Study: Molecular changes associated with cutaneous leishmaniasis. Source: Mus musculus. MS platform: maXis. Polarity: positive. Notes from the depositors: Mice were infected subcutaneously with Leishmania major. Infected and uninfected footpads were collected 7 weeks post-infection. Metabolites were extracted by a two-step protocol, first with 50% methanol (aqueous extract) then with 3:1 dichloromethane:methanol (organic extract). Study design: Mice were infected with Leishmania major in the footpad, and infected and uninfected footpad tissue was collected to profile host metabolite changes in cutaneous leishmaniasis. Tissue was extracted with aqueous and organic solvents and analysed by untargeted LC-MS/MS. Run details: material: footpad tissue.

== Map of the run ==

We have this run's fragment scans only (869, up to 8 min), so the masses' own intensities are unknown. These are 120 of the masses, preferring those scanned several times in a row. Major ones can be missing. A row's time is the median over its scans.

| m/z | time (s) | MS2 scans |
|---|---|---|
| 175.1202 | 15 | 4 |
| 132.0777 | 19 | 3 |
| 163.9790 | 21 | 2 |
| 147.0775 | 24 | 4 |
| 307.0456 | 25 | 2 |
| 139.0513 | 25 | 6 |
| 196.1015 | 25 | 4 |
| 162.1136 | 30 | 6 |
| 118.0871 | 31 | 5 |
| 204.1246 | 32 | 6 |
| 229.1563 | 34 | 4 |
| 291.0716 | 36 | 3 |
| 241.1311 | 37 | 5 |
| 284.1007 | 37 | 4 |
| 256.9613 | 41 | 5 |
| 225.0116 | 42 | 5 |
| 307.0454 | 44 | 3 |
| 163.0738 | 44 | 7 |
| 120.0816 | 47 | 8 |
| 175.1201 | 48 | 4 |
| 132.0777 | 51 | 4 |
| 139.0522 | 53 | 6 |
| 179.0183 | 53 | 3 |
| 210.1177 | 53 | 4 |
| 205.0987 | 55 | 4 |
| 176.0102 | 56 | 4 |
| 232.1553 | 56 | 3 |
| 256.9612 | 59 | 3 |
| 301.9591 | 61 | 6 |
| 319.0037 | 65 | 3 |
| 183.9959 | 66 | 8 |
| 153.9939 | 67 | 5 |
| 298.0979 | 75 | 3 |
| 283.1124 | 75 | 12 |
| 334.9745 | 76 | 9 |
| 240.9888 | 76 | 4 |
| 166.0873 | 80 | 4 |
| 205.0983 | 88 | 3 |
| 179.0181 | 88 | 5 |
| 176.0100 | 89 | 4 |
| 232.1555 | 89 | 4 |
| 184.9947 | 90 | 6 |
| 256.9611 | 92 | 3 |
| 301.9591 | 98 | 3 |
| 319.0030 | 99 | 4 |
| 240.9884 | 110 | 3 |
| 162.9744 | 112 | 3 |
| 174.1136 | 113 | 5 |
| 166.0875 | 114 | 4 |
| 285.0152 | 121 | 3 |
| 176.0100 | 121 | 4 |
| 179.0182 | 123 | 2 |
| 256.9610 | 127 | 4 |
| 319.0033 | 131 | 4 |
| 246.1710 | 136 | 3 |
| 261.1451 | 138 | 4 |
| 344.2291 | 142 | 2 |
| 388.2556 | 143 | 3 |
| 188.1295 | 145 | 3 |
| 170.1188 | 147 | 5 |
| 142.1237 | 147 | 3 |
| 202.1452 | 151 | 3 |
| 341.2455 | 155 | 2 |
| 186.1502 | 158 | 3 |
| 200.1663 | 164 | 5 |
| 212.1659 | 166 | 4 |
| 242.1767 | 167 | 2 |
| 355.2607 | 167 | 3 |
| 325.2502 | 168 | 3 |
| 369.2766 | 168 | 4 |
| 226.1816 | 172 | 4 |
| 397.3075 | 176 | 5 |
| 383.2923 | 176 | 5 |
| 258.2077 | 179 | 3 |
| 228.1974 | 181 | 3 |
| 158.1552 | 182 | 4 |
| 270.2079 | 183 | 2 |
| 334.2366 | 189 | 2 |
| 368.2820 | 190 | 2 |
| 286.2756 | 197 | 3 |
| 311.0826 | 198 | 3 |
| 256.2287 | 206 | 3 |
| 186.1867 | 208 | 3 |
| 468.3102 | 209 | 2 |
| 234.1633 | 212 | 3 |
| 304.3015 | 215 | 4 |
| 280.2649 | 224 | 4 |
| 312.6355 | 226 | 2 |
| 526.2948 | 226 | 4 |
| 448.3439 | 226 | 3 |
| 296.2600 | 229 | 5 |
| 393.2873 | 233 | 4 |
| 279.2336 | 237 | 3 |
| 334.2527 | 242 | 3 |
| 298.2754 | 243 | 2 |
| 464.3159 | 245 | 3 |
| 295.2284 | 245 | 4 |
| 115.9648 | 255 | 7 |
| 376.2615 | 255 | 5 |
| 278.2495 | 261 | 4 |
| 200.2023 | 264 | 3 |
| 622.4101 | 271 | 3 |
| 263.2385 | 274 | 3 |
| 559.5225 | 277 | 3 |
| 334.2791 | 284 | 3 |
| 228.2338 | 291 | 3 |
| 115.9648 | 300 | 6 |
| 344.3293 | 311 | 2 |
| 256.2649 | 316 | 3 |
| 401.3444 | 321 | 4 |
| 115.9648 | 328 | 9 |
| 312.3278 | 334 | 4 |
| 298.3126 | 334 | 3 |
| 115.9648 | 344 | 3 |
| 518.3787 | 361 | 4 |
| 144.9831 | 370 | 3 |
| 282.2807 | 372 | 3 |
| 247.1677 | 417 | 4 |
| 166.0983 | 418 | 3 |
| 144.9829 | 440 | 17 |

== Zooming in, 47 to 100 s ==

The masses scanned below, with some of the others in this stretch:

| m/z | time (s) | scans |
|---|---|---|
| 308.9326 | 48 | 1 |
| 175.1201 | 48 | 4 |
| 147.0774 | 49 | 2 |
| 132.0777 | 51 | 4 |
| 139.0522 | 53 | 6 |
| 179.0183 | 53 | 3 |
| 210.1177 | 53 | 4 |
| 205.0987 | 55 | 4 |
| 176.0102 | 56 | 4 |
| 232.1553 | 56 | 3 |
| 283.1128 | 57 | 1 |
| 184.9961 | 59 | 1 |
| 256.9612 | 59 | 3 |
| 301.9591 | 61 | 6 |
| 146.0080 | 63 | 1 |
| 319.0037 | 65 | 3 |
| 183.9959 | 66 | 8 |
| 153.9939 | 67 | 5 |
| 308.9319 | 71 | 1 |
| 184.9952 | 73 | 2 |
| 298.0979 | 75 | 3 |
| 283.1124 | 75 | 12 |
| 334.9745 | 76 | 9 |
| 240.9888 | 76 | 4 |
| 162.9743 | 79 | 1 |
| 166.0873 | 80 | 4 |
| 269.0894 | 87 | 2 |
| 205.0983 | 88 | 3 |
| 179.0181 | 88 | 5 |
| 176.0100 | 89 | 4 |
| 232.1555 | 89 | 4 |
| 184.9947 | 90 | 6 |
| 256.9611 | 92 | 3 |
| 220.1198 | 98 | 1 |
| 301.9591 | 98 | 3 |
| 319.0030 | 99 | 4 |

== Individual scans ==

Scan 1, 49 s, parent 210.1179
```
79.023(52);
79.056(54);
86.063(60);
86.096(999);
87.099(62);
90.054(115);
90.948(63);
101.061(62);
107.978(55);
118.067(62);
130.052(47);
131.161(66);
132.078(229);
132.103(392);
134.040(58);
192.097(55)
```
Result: Candidate ion formulas, none certain: C8H20NO3S+, score 0.15. Small ions: 90.054 C3H8NO2+, 86.096 C5H12N+. Often a marker: 86.096 (leucine or isoleucine immonium); isomers are possible.

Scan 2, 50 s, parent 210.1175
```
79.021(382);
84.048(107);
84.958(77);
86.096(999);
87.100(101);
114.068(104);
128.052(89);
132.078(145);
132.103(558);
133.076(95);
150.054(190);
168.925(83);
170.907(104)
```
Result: Candidate ion formulas, none certain: C8H20NO3S+, score 0.15. Small ions: 86.096 C5H12N+. Often a marker: 86.096 (leucine or isoleucine immonium); isomers are possible.

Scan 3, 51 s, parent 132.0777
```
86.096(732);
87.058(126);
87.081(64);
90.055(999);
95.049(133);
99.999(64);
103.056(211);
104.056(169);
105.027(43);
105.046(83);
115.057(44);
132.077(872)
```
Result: [M+H]+ of C4H9N3O2, probably Creatine, CN(CC(=O)O)C(=N)N.

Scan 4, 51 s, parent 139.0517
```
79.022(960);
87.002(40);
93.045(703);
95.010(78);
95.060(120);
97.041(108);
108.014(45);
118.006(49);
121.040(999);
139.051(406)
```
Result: Losses from the precursor: C2H2O to 97.041. Small ions: 97.041 C4H5N2O+.

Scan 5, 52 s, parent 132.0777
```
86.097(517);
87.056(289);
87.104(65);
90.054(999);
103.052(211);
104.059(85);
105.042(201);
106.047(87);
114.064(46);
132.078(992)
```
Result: [M+H]+ of C4H9N3O2, probably Creatine, CN(CC(=O)O)C(=N)N.
Ranked candidates for C4H9N3O2 [M+H]+: Creatine, CN(CC(=O)O)C(=N)N (0.84); 2-carbamimidamidopropanoic acid, CC(NC(=N)N)C(=O)O (0.03); none of these (0.13)
Assigned peaks: 132.078 precursor; 90.054 C3H8NO2+ (CH2N2 lost); 87.056 C3H7N2O+ (CH3NO lost)

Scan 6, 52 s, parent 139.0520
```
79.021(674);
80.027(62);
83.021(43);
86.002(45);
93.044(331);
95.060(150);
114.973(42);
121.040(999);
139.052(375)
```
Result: Best ion formula, uncertain: C3H11N2O2S+. This scan alone may not settle the call.

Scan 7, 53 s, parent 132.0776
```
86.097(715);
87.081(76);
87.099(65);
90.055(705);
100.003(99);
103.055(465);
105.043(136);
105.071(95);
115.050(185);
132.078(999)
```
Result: [M+H]+ of C4H9N3O2, probably Creatine, CN(CC(=O)O)C(=N)N.

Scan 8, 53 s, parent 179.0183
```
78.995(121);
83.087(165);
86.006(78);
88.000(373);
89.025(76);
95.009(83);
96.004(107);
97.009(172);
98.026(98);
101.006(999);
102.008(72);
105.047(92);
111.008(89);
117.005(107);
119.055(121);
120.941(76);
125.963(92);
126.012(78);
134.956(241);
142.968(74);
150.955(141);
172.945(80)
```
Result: Small ions: 111.008 C5H3O3+.

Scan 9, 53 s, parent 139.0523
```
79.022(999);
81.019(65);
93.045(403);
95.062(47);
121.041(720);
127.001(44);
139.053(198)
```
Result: Best ion formula, uncertain: C3H11N2O2S+. This scan alone may not settle the call.

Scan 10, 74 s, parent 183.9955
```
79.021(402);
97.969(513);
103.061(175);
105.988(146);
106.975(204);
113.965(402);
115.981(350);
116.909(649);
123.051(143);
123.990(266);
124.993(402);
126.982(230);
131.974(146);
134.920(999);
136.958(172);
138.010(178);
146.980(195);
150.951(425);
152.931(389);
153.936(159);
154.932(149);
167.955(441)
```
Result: Reads as inorganic or metal-containing ion. This scan alone may not settle the call.

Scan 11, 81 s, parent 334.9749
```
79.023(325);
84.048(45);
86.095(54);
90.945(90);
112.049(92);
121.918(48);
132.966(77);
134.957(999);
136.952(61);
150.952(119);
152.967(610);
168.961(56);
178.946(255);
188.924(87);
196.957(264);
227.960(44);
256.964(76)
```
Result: Reads as inorganic or metal-containing ion.

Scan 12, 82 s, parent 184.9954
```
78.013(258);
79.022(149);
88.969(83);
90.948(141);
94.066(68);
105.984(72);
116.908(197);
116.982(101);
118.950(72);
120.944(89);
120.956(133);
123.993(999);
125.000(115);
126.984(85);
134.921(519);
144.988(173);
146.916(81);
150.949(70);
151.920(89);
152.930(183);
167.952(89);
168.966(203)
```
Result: Reads as inorganic or metal-containing ion. This scan alone may not settle the call.

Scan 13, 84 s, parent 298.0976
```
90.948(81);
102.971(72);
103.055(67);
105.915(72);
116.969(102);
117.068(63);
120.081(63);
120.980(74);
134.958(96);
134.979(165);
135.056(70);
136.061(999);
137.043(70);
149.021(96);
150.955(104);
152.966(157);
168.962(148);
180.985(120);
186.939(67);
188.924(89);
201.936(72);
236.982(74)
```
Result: Tentatively 5'-methylthioadenosine, CSCC1OC(n2cnc3c(N)ncnc32)C(O)C1O or a related isomer (C11H15N5O3S, [M+H]+).
Ranked candidates for C11H15N5O3S [M+H]+: 5'-methylthioadenosine, CSCC1OC(n2cnc3c(N)ncnc32)C(O)C1O (0.35); none of these (0.65)
Assigned peaks: 137.043 C8H9S+; 136.061 C5H6N5+; 135.056 C7H7N2O+; 120.081 C8H10N+; 117.068 C4H9N2O2+; 103.055 C8H7+

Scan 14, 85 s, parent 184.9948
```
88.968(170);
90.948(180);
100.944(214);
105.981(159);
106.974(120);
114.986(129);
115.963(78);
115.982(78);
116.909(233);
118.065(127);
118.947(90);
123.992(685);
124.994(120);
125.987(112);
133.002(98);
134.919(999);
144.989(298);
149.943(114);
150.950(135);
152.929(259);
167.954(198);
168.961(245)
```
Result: Reads as inorganic or metal-containing ion. This scan alone may not settle the call.

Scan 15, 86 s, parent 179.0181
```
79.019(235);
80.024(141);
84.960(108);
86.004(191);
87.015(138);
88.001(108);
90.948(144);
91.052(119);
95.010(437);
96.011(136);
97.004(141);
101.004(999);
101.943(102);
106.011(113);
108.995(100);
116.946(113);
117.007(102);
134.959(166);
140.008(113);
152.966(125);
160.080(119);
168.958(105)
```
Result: Candidate ion formulas, none certain: C4H2F3N4O+, score 0.20.

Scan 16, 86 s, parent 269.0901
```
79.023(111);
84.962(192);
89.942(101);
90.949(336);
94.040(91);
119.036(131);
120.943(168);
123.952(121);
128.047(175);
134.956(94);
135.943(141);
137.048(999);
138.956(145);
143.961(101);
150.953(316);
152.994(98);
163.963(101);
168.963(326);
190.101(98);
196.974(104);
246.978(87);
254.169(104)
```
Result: Best ion formula, uncertain: C10H13N4O5+. This scan alone may not settle the call. Some main peaks are unassigned, so the spectrum may be mixed.

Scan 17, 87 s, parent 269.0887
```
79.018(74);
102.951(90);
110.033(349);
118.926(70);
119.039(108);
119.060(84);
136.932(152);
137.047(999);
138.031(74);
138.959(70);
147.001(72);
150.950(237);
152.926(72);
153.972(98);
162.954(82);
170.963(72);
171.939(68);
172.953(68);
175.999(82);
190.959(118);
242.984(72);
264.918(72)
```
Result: Likely formula C10H12N4O5 ([M+H]+, ion C10H13N4O5+).
Ranked candidates for C10H12N4O5 [M+H]+: Inosine, O=c1nc[nH]c2c1ncn2C1OC(CO)C(O)C1O (0.26); Allopurinol riboside, OCC1OC(n2ncc3c(O)ncnc32)C(O)C1O (0.10); none of these (0.64)
Assigned peaks: 138.031 C5H4N3O2+; 137.047 C5H5N4O+; 119.060 C7H7N2+; 79.018 C5H3O+

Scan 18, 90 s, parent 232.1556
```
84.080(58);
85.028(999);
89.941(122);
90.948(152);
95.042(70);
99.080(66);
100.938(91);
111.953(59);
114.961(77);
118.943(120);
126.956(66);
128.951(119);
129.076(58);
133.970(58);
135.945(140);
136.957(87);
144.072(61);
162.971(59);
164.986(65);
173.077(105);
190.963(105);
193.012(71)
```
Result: Best ion formula, uncertain: C11H22NO4+.
Assigned peaks: 99.080 C6H11O+; 85.028 C4H5O2+; 84.080 C5H10N+

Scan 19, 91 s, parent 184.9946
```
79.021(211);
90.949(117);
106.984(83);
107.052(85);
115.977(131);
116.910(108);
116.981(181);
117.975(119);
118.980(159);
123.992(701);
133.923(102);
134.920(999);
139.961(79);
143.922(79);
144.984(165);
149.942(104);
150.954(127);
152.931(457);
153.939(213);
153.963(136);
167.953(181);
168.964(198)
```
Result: Reads as inorganic or metal-containing ion. This scan alone may not settle the call.

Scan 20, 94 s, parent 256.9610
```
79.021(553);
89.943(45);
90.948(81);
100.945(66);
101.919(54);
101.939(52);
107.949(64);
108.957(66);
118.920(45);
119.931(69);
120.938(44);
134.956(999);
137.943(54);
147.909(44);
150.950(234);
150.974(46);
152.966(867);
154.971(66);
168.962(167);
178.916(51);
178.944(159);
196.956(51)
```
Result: Reads as inorganic or metal-containing ion.

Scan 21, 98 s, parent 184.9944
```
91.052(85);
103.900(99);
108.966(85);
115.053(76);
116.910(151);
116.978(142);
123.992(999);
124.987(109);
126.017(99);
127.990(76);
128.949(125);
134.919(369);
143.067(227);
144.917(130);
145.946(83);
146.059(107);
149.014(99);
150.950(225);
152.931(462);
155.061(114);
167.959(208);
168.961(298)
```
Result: Reads as inorganic or metal-containing ion. This scan alone may not settle the call.

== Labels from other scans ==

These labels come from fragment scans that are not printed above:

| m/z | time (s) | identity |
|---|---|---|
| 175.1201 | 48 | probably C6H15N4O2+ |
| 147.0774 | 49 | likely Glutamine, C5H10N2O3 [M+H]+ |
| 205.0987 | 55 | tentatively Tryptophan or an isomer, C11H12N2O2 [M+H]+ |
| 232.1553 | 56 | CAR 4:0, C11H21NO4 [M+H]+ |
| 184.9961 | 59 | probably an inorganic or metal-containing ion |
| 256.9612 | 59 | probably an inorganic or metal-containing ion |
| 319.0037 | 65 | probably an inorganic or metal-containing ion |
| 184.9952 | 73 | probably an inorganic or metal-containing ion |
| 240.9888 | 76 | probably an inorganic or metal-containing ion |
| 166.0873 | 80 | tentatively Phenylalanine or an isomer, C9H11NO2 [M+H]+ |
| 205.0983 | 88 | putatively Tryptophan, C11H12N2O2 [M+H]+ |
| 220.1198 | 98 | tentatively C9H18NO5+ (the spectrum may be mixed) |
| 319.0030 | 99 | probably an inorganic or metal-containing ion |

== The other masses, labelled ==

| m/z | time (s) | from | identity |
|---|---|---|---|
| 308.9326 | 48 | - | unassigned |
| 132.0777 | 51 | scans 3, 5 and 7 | likely Creatine, C4H9N3O2 [M+H]+ |
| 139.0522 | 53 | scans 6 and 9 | tentatively C3H11N2O2S+ |
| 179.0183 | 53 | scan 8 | unassigned |
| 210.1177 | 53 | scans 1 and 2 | unassigned |
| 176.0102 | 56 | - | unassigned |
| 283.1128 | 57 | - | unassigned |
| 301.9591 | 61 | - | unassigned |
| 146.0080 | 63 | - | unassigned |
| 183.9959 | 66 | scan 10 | probably an inorganic or metal-containing ion |
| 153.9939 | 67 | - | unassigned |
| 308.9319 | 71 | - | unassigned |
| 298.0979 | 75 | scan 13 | tentatively 5'-methylthioadenosine or an isomer, C11H15N5O3S [M+H]+ |
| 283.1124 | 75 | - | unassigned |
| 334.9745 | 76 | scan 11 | probably an inorganic or metal-containing ion |
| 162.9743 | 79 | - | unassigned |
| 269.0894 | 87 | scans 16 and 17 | probably C10H12N4O5 [M+H]+ |
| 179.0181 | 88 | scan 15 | unassigned |
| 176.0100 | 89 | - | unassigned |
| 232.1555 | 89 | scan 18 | tentatively C11H22NO4+ |
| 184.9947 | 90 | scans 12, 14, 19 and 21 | probably an inorganic or metal-containing ion |
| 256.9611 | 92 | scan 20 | probably an inorganic or metal-containing ion |
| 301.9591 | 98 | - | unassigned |